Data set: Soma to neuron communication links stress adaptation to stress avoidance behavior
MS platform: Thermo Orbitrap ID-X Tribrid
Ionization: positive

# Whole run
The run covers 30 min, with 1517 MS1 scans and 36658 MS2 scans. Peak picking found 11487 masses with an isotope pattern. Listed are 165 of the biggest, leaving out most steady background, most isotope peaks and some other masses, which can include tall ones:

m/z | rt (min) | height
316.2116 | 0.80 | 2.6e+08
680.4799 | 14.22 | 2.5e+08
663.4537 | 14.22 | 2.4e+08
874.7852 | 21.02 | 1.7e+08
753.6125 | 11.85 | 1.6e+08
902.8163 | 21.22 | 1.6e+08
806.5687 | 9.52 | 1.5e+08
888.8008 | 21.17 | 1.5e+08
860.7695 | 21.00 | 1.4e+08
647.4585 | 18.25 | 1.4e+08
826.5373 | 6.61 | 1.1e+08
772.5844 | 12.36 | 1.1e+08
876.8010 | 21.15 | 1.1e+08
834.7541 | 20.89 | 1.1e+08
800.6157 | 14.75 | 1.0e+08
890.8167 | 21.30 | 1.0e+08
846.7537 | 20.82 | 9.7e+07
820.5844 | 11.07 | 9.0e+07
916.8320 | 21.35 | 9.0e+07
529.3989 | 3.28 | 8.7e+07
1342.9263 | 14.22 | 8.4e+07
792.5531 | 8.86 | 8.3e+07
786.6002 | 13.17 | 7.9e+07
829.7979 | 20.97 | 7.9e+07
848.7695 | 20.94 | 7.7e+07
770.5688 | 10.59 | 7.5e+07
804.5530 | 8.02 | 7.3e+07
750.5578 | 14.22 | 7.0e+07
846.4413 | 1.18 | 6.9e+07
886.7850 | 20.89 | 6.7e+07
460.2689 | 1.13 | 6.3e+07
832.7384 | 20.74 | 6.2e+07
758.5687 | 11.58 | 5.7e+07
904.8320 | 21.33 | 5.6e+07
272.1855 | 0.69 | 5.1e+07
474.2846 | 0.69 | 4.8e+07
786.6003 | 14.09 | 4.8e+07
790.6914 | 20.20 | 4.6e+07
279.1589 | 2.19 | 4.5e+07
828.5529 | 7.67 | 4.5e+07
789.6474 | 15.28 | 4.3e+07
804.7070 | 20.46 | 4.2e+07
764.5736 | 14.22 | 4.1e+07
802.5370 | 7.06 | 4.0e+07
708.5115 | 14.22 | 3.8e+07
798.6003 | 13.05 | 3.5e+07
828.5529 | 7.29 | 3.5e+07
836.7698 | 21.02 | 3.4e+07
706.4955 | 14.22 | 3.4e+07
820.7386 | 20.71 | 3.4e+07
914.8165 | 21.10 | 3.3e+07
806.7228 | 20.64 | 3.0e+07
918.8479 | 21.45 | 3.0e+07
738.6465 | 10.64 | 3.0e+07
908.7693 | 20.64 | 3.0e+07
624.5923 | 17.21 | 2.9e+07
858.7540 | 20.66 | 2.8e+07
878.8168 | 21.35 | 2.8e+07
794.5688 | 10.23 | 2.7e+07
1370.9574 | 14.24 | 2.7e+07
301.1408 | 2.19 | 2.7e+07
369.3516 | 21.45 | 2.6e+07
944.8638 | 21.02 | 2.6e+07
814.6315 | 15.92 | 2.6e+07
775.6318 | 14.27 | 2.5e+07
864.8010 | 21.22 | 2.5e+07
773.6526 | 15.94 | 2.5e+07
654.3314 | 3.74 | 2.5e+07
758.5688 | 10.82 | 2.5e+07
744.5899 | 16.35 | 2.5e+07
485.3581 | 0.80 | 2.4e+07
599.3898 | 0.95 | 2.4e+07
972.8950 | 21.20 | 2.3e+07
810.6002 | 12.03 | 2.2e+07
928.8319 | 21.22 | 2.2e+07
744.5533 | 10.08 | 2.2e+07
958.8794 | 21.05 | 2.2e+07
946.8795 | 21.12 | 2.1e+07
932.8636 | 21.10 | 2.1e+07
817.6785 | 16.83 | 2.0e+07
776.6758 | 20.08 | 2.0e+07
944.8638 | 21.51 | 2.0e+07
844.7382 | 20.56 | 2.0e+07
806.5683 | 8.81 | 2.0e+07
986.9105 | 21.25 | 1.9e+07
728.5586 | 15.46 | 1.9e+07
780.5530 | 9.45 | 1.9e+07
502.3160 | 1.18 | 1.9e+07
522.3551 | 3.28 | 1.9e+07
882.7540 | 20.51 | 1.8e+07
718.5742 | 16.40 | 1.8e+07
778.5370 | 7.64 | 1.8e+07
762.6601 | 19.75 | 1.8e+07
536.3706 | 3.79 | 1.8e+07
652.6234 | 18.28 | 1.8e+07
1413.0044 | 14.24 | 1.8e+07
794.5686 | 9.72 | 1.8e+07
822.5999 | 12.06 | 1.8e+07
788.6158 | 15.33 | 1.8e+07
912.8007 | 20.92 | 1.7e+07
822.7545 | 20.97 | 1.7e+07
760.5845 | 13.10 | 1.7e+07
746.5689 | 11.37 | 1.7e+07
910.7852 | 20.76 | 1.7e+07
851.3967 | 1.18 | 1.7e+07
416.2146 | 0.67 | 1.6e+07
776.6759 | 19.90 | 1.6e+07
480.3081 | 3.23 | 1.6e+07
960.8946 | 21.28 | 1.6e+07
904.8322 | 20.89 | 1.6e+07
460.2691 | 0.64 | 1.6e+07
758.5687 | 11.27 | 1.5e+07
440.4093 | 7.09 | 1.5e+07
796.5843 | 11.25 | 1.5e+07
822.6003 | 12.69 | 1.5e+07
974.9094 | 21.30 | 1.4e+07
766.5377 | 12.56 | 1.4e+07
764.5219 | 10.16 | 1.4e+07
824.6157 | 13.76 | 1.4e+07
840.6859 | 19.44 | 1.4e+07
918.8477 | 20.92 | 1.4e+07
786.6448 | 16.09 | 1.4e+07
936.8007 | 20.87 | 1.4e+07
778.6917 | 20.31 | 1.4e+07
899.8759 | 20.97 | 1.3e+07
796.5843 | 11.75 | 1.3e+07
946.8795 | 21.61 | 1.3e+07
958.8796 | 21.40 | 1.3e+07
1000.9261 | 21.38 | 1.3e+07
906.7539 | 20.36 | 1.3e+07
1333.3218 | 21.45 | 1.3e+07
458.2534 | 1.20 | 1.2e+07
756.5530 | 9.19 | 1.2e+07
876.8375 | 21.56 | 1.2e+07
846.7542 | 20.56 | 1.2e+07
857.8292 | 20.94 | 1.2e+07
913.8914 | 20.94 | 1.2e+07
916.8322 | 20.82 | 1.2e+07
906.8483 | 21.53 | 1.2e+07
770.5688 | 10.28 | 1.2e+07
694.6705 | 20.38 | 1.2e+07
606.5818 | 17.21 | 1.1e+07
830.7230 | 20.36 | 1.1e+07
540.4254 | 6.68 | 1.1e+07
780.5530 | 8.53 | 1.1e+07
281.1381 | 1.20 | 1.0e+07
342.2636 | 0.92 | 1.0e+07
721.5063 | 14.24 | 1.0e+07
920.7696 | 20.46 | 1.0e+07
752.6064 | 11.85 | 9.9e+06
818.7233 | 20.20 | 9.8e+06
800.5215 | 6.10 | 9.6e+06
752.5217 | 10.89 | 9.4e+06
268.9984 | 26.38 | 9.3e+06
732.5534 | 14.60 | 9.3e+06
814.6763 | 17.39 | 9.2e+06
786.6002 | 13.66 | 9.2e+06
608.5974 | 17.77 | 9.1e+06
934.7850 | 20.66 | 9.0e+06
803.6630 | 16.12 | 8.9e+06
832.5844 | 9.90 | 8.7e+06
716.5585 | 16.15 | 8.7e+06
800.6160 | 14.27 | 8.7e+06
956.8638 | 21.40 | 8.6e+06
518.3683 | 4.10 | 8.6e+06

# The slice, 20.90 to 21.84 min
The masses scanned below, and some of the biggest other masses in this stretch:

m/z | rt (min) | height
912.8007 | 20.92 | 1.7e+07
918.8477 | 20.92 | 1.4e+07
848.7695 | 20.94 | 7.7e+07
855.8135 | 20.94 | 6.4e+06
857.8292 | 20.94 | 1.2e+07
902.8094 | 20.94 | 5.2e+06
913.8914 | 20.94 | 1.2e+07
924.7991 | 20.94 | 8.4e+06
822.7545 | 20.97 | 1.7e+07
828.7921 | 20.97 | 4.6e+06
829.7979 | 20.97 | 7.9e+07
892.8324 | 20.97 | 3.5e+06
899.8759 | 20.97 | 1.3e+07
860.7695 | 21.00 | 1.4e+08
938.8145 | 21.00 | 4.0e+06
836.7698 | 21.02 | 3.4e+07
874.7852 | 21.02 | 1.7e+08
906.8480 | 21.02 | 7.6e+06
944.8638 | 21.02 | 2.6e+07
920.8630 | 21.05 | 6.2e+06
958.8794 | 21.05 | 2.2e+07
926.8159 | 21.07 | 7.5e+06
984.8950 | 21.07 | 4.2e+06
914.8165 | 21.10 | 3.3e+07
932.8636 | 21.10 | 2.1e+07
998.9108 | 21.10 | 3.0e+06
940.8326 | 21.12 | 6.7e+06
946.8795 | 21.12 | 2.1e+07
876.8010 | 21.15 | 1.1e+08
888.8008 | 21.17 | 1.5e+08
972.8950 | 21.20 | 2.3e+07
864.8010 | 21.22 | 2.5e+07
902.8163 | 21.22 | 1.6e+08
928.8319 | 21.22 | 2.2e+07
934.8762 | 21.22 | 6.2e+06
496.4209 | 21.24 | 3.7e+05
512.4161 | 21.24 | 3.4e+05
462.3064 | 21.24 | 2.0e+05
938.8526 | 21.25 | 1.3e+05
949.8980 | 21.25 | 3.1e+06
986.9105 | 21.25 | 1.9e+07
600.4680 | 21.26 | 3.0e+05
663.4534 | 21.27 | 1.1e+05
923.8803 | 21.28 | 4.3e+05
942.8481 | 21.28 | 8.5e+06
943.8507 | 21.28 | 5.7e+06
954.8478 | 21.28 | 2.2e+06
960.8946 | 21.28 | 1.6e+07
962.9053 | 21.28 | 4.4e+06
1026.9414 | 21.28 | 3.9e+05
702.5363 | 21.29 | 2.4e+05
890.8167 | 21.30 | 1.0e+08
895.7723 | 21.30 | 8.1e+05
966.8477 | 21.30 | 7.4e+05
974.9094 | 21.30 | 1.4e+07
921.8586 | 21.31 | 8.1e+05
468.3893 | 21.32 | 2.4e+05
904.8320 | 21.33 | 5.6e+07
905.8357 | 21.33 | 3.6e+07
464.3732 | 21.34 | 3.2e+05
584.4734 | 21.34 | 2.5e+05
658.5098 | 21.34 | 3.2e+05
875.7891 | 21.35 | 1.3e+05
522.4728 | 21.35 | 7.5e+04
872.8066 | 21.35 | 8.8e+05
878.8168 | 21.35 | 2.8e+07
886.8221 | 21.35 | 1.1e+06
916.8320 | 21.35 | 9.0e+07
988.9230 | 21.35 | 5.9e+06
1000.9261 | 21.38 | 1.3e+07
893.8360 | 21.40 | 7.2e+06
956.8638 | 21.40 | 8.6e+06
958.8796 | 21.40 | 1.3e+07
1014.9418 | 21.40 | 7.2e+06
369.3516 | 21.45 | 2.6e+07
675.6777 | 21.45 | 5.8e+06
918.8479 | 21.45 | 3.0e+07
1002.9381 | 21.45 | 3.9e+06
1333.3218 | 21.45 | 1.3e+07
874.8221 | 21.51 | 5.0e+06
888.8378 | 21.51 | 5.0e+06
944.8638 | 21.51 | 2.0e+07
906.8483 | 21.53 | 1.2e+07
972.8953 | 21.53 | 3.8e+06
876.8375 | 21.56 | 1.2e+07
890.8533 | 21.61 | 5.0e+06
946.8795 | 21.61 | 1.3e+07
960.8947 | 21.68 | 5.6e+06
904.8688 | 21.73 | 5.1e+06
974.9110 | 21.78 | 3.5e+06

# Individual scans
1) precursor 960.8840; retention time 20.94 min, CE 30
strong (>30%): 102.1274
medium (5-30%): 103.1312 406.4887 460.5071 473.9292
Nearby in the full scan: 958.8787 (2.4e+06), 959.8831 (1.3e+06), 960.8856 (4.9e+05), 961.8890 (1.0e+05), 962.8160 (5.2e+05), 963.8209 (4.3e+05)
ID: Tentative composition C61H116NO6+. What was isolated is the M+2 isotope of that ion. Confidence 0.83.

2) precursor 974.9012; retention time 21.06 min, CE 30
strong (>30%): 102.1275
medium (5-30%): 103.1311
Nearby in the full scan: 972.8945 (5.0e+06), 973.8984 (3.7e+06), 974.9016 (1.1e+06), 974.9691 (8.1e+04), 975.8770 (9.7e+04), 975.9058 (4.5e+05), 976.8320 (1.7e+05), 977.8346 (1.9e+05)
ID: Tentative composition C62H118NO6+. What was isolated is the M+2 isotope of that ion. Confidence 0.70.

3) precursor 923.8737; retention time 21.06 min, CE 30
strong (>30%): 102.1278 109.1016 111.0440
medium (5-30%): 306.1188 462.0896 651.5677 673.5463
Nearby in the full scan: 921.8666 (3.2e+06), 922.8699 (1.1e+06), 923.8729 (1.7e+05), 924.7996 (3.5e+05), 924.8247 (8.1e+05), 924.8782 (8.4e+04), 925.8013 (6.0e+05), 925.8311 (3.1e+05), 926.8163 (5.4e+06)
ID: Ion formula C57H115N2O6+; adduct and structure open. This ion alone may not settle the call. Confidence 0.94.

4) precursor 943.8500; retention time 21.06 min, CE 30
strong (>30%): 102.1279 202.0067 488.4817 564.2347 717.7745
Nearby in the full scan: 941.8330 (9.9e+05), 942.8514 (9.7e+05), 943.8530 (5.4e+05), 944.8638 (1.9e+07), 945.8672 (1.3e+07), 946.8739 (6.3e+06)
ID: Ion formula C60H112NO6+; adduct and structure open. What was isolated is the M+1 isotope of that ion.

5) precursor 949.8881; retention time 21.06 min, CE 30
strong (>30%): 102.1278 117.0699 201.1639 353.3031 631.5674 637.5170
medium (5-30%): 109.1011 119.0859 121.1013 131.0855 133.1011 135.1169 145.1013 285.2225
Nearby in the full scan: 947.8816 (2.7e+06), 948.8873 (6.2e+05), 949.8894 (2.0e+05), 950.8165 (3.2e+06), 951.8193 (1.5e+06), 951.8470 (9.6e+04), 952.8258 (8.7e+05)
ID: Tentative composition C59H117N2O6+. This ion alone may not settle the call. Confidence 0.72.

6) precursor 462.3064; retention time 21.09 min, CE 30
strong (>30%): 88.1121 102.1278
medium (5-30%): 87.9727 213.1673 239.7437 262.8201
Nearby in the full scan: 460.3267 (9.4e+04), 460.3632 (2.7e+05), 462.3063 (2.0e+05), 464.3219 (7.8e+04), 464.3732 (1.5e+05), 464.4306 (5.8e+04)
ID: Ranked ion formulas (unconfirmed): C23H44NO8+, score 0.25. Small ions: 102.1278 C6H16N+, 88.1121 C5H14N+.

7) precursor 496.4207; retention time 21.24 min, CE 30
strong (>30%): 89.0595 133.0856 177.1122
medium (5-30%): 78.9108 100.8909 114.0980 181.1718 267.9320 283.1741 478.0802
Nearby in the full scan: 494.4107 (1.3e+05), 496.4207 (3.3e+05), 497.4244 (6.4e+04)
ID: Likely formula C26H54O7 ([M+NH4]+, ion C26H58NO7+). Confidence 0.88.

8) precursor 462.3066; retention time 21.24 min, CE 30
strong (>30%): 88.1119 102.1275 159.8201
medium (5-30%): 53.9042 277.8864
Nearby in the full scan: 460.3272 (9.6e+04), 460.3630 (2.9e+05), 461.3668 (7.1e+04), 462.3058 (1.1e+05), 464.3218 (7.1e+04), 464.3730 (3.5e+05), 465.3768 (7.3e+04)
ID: Small ions: 102.1275 C6H16N+, 88.1119 C5H14N+.

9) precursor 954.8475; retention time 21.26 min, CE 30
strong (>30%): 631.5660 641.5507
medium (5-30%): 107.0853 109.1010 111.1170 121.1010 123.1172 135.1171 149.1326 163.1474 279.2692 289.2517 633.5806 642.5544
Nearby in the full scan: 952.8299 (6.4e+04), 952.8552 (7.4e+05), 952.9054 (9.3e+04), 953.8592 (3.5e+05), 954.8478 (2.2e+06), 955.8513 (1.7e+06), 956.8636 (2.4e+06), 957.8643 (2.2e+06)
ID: Lipid: TG 58:5 (C61H108O6, [M+NH4]+).

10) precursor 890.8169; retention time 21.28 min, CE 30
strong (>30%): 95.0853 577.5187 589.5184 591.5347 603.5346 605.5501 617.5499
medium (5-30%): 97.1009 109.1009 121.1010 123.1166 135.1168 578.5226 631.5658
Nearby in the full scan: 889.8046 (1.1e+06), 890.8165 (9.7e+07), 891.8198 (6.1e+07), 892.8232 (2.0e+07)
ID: [M+NH4]+ of TG 53:2, C56H104O6 (rule-based lipid annotation).

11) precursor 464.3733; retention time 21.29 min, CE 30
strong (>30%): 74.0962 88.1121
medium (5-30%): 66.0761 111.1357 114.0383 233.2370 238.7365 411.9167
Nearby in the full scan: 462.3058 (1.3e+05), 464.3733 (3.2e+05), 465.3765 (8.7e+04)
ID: Tentative composition C28H50NO4+. Confidence 0.82.

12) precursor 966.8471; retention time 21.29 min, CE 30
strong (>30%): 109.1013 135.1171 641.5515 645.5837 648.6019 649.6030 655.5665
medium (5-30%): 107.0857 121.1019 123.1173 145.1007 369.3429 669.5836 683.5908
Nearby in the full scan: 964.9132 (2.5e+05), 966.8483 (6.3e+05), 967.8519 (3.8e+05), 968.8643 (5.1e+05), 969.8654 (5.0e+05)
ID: Ion formula C62H112NO6+; adduct and structure open. Confidence 0.98. Likely class: Glycerolipids.

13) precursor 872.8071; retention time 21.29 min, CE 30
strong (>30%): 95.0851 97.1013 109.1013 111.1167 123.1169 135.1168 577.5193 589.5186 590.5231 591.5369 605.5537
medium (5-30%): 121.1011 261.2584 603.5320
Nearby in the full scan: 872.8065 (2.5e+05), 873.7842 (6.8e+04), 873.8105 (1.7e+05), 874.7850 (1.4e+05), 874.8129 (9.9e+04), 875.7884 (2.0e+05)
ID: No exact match. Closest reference: TG 53:2 ([M+NH4]+ 890.8171), shifted by -18.0106 (-H2O). Ion formula C56H106NO5+. The formula is firmer than the structure.

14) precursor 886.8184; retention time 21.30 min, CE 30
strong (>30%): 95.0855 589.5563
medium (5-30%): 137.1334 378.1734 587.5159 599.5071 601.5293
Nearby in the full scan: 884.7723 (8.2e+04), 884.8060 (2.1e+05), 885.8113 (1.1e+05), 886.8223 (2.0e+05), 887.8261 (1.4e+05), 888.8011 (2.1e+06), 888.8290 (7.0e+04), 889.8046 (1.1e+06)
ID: Tentative composition C57H108NO5+. A better scan would help confirm this.

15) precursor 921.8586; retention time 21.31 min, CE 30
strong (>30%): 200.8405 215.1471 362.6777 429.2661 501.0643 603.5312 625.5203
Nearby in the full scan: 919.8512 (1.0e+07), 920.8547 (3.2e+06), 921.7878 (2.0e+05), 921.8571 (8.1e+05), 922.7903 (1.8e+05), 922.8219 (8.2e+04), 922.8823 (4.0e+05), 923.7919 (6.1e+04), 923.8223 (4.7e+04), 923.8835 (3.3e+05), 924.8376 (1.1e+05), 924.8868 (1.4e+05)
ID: Ion formula C57H113N2O6+; adduct and structure open. This ion alone may not settle the call.

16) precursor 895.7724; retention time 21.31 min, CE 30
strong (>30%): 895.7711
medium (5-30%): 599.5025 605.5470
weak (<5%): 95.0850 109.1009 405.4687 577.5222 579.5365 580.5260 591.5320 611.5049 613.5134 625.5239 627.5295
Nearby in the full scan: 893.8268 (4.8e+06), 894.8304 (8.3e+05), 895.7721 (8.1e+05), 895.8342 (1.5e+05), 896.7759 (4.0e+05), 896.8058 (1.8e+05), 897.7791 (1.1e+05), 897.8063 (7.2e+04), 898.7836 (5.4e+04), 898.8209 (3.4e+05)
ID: Comes out with scan 10, and the two masses fit one molecule, C56H104O6, as [M+NH4]+ there and [M+Na]+ here. The ion is then C56H104NaO6+.

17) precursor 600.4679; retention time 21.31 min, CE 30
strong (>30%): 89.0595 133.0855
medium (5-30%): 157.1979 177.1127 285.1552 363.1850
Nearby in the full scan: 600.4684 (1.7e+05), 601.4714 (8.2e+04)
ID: Likely Polidocanol, CCCCCCCCCCCCOCCOCCOCCOCCOCCOCCOCCOCCOCCO or a close isomer (C30H62O10, [M+NH4]+). Confidence 0.86. Likely class: Organooxygen compounds.

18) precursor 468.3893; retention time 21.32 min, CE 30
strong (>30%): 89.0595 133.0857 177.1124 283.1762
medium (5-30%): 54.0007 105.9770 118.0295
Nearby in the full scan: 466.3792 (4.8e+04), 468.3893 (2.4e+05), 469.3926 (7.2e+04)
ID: Likely formula C24H50O7 ([M+NH4]+, ion C24H54NO7+). Confidence 0.88. Likely class: Organooxygen compounds.
Structure candidates for C24H50O7 [M+NH4]+, most likely first:
Hexaethylene glycol monododecyl ether, CCCCCCCCCCCCOCCOCCOCCOCCOCCOCCO: 15%
CCCCCCCCCCC(C)OCCOCCOCCOCCOCCOCCO (in silico): 5%
CCCCCCCC(CCCC)OCCOCCOCCOCCOCCOCCO: 4%
other: 76%

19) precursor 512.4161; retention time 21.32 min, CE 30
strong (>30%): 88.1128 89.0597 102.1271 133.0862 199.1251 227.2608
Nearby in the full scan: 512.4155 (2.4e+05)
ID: Tentative composition C26H58NO8+. Confidence 0.76. Likely class: Organooxygen compounds.

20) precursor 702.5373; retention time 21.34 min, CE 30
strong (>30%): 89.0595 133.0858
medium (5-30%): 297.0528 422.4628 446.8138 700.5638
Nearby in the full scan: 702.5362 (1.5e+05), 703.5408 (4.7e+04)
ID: Tentative composition C35H76NO12+. A better scan would help confirm this. Confidence 0.70.

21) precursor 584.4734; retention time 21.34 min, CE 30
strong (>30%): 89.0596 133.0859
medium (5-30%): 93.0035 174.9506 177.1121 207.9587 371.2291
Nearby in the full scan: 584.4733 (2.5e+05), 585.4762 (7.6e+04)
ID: [M+NH4]+ of C30H62O9; a weak lead is CCCCCCCCCCCCCCOCCOCCOCCOCCOCCOCCOCCOCCO or something close to it. Confidence 0.60. Likely class: Organooxygen compounds.

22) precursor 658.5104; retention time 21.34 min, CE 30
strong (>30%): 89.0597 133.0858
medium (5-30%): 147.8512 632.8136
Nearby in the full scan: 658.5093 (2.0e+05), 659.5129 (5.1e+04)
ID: Likely formula C33H68O11 ([M+NH4]+, ion C33H72NO11+). Confidence 0.71.
Structure candidates for C33H68O11 [M+NH4]+, most likely first:
C13-Alcohol-10-ethoxylate, CCCCCCCCCCCCCOCCOCCOCCOCCOCCOCCOCCOCCOCCOCCO: 18%
other: 82%

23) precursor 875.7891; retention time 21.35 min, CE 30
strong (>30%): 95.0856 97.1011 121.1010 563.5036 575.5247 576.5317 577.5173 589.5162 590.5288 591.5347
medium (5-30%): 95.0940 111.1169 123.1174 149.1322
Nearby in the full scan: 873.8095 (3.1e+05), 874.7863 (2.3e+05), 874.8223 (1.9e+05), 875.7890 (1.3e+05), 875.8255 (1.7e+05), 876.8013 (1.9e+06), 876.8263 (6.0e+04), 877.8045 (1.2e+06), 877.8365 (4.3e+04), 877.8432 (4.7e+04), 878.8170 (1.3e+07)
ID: Ion formula C55H104NO6+; adduct and structure open. Confidence 0.95. Likely class: Glycerolipids. What was isolated is the M+1 isotope of that ion. The spectrum may be mixed.

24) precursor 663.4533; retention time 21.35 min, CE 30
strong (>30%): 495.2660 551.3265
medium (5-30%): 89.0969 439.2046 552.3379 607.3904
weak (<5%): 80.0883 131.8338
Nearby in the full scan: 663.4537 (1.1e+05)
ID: Likely Tris(2,4-di-tert-butylphenyl)phosphate, CC(C)(C)c1ccc(OP(=O)(Oc2ccc(C(C)(C)C)cc2C(C)(C)C)Oc2ccc(C(C)(C)C)cc2C(C)(C)C)c(C(C)(C)C)c1 (C42H63O4P, [M+H]+). Confidence 0.79. Likely class: Organic phosphoric acids and derivatives.
Structure candidates for C42H63O4P [M+H]+, most likely first:
Tris(2,4-di-tert-butylphenyl)phosphate, CC(C)(C)c1ccc(OP(=O)(Oc2ccc(C(C)(C)C)cc2C(C)(C)C)Oc2ccc(C(C)(C)C)cc2C(C)(C)C)c(C(C)(C)C)c1: 79%
tris(3,5-ditert-butylphenyl) phosphate, CC(C)(C)c1cc(OP(=O)(Oc2cc(C(C)(C)C)cc(C(C)(C)C)c2)Oc2cc(C(C)(C)C)cc(C(C)(C)C)c2)cc(C(C)(C)C)c1: 4%
other: 17%

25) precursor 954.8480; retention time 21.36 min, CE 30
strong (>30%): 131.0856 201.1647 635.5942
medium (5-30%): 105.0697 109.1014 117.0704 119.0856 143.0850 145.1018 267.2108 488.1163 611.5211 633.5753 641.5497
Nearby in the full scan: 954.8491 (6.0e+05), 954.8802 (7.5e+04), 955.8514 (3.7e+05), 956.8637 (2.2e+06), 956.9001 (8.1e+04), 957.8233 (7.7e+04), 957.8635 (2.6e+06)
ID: Ion formula C61H112NO6+; adduct and structure open. Confidence 1.00. Likely class: Glycerolipids.

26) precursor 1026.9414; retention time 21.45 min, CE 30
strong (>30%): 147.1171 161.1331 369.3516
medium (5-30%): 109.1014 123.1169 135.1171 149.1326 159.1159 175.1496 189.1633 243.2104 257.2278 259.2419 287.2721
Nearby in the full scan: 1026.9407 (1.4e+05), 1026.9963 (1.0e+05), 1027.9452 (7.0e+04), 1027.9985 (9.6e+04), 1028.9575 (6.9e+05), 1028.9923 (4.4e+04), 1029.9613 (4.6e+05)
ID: Small ions: 149.1326 C11H17+, 135.1171 C10H15+, 123.1169 C9H15+, 109.1014 C8H13+.

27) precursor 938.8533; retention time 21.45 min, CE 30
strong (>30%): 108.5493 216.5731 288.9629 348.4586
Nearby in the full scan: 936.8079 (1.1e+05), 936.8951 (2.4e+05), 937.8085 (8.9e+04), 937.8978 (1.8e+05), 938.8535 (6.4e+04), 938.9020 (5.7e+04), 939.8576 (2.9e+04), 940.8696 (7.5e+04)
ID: Tentative composition C61H112NO5+. This ion alone may not settle the call. Some main peaks are unassigned, so the spectrum may be mixed.

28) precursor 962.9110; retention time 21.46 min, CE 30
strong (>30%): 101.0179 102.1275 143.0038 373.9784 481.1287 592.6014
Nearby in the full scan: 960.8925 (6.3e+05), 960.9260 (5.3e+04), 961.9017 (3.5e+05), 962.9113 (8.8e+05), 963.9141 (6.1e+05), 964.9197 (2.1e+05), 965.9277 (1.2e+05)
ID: Tentative composition C61H120NO6+.

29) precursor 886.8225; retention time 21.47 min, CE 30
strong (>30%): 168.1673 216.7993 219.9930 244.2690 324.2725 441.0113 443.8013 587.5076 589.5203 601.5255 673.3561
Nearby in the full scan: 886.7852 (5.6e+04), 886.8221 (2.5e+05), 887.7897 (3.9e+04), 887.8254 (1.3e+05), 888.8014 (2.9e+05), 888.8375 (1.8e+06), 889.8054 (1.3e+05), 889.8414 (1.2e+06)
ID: Ion formula C57H108NO5+; adduct and structure open. This ion alone may not settle the call. Some main peaks are unassigned, so the spectrum may be mixed.

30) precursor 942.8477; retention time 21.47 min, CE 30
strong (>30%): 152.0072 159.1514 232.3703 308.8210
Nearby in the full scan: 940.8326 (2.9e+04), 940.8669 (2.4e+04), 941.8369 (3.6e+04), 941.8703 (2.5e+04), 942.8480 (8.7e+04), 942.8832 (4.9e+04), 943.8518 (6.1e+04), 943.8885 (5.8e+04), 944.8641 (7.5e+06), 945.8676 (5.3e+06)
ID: Tentative composition C60H112NO6+. A better scan would help confirm this. Some main peaks are unassigned, so the spectrum may be mixed.

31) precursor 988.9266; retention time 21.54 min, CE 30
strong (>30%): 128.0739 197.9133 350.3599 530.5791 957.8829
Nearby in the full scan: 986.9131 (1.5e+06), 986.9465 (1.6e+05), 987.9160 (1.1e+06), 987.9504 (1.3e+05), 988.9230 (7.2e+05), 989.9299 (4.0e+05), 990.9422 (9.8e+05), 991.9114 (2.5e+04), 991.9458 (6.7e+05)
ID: Likely formula C63H118O6 ([M+NH4]+, ion C63H122NO6+). Some main peaks are unassigned, so the spectrum may be mixed.

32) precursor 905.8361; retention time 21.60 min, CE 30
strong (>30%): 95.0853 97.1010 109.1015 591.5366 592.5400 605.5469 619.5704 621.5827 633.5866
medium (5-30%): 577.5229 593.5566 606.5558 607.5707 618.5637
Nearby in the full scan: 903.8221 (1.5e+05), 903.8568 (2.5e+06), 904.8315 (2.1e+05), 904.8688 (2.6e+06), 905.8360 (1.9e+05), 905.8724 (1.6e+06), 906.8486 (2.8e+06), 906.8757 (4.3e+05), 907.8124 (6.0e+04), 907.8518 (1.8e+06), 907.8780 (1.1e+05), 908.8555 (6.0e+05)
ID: Ion formula C57H110NO6+; adduct and structure open. What was isolated is the M+1 isotope of that ion. The spectrum may be mixed.

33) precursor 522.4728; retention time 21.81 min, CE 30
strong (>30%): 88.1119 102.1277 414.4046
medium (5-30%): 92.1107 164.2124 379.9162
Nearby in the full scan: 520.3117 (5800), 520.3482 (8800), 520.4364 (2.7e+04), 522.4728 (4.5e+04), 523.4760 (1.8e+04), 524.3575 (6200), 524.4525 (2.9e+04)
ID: Small ions: 102.1277 C6H16N+, 88.1119 C5H14N+.

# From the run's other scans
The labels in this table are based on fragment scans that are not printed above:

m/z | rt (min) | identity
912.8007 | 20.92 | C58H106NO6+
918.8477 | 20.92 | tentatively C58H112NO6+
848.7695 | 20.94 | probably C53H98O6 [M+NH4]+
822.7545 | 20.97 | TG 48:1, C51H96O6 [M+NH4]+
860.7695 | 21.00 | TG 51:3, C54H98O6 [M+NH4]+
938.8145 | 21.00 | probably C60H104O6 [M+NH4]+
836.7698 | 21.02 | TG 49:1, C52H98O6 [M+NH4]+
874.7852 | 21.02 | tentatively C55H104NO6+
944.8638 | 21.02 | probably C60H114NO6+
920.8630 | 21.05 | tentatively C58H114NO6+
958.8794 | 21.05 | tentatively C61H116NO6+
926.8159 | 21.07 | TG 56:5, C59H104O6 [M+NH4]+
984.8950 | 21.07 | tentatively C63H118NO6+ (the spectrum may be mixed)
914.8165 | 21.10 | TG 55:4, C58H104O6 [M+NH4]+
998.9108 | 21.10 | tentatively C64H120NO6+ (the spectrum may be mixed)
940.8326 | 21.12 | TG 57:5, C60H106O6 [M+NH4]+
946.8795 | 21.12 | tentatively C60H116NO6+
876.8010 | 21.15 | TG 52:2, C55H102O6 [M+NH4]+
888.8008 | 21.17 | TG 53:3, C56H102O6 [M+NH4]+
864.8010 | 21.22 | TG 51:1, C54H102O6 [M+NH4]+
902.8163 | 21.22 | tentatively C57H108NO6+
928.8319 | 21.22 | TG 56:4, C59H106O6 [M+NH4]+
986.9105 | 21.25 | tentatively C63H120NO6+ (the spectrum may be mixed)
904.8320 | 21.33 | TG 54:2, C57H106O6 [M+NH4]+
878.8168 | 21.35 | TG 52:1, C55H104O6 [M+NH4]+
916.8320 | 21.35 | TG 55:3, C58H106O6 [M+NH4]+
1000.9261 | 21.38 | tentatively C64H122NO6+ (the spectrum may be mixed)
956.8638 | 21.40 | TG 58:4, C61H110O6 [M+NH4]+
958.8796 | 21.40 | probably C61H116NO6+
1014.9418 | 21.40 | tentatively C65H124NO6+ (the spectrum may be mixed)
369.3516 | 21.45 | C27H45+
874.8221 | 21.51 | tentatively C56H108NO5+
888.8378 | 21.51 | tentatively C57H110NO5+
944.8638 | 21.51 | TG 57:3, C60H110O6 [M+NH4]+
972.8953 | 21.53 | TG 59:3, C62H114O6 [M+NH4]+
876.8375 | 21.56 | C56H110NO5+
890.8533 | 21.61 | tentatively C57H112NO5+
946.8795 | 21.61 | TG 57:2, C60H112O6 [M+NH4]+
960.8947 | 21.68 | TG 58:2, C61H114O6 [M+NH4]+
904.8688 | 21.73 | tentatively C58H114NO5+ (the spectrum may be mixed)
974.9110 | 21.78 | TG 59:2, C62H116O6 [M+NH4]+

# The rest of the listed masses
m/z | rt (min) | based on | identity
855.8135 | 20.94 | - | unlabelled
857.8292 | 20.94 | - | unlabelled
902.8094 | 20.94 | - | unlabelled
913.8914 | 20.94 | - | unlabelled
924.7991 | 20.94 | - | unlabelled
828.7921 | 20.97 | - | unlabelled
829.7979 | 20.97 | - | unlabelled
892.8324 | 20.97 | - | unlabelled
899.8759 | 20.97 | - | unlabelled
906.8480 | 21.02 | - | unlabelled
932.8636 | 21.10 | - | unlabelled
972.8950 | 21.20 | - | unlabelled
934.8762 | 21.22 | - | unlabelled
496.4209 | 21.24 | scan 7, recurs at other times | probably C26H54O7 [M+NH4]+ (perhaps background, or a peak's tail)
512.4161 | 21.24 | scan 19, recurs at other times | tentatively C26H58NO8+ (perhaps background, or a peak's tail)
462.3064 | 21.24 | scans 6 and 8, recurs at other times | unlabelled (perhaps background, or a peak's tail)
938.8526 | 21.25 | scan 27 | tentatively C61H112NO5+ (the spectrum may be mixed)
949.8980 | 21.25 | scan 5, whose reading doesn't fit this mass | unlabelled
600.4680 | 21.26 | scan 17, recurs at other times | likely Polidocanol or an isomer, C30H62O10 [M+NH4]+, usually a lab contaminant (perhaps background, or a peak's tail)
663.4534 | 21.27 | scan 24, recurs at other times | likely Tris(2,4-di-tert-butylphenyl)phosphate, C42H63O4P [M+H]+, usually a lab contaminant (perhaps background, or a peak's tail)
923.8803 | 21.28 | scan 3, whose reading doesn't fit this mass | unlabelled
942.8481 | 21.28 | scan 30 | tentatively C60H112NO6+ (the spectrum may be mixed)
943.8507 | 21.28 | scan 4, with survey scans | probably an isotope peak of 942.8481
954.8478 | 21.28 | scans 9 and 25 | TG 58:5, C61H108O6 [M+NH4]+
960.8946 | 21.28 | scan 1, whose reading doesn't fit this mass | unlabelled
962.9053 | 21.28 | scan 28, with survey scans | probably an isotope peak of 960.8946, and not the ion that its scan alone suggests
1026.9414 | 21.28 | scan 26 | unlabelled
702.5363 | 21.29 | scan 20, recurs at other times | tentatively C35H76NO12+ (perhaps background, or a peak's tail)
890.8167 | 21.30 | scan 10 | TG 53:2, C56H104O6 [M+NH4]+
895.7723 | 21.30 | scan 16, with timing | probably [M+Na]+ of the molecule that gives 890.8167 (TG 53:2)
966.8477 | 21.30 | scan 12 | C62H112NO6+
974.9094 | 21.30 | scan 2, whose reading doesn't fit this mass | unlabelled
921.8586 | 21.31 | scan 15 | probably C57H113N2O6+
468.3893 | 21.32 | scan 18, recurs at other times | probably C24H50O7 [M+NH4]+ (perhaps background, or a peak's tail)
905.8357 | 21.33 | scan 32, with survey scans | probably an isotope peak of 904.8320
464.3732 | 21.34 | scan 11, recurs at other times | tentatively C28H50NO4+ (perhaps background, or a peak's tail)
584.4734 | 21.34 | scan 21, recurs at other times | tentatively CCCCCCCCCCCCCCOCCOCCOCCOCCOCCOCCOCCOCCO or an isomer, C30H62O9 [M+NH4]+, usually a lab contaminant (perhaps background, or a peak's tail)
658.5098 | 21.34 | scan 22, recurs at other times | probably C33H68O11 [M+NH4]+ (perhaps background, or a peak's tail)
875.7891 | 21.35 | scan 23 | perhaps an isotope peak of C55H104NO6+
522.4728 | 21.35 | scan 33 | unlabelled
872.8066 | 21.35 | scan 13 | C56H106NO5+
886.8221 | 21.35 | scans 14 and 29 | tentatively C57H108NO5+
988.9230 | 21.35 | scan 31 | probably C63H118O6 [M+NH4]+ (the spectrum may be mixed)
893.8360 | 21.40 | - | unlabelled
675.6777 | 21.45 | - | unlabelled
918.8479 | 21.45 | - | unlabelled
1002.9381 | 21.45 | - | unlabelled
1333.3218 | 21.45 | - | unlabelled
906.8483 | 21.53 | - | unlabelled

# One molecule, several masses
- At 21.30 min, 2 masses probably come from one molecule, TG 53:2 (C56H104O6): 890.8167 [M+NH4]+ and 895.7723 [M+Na]+.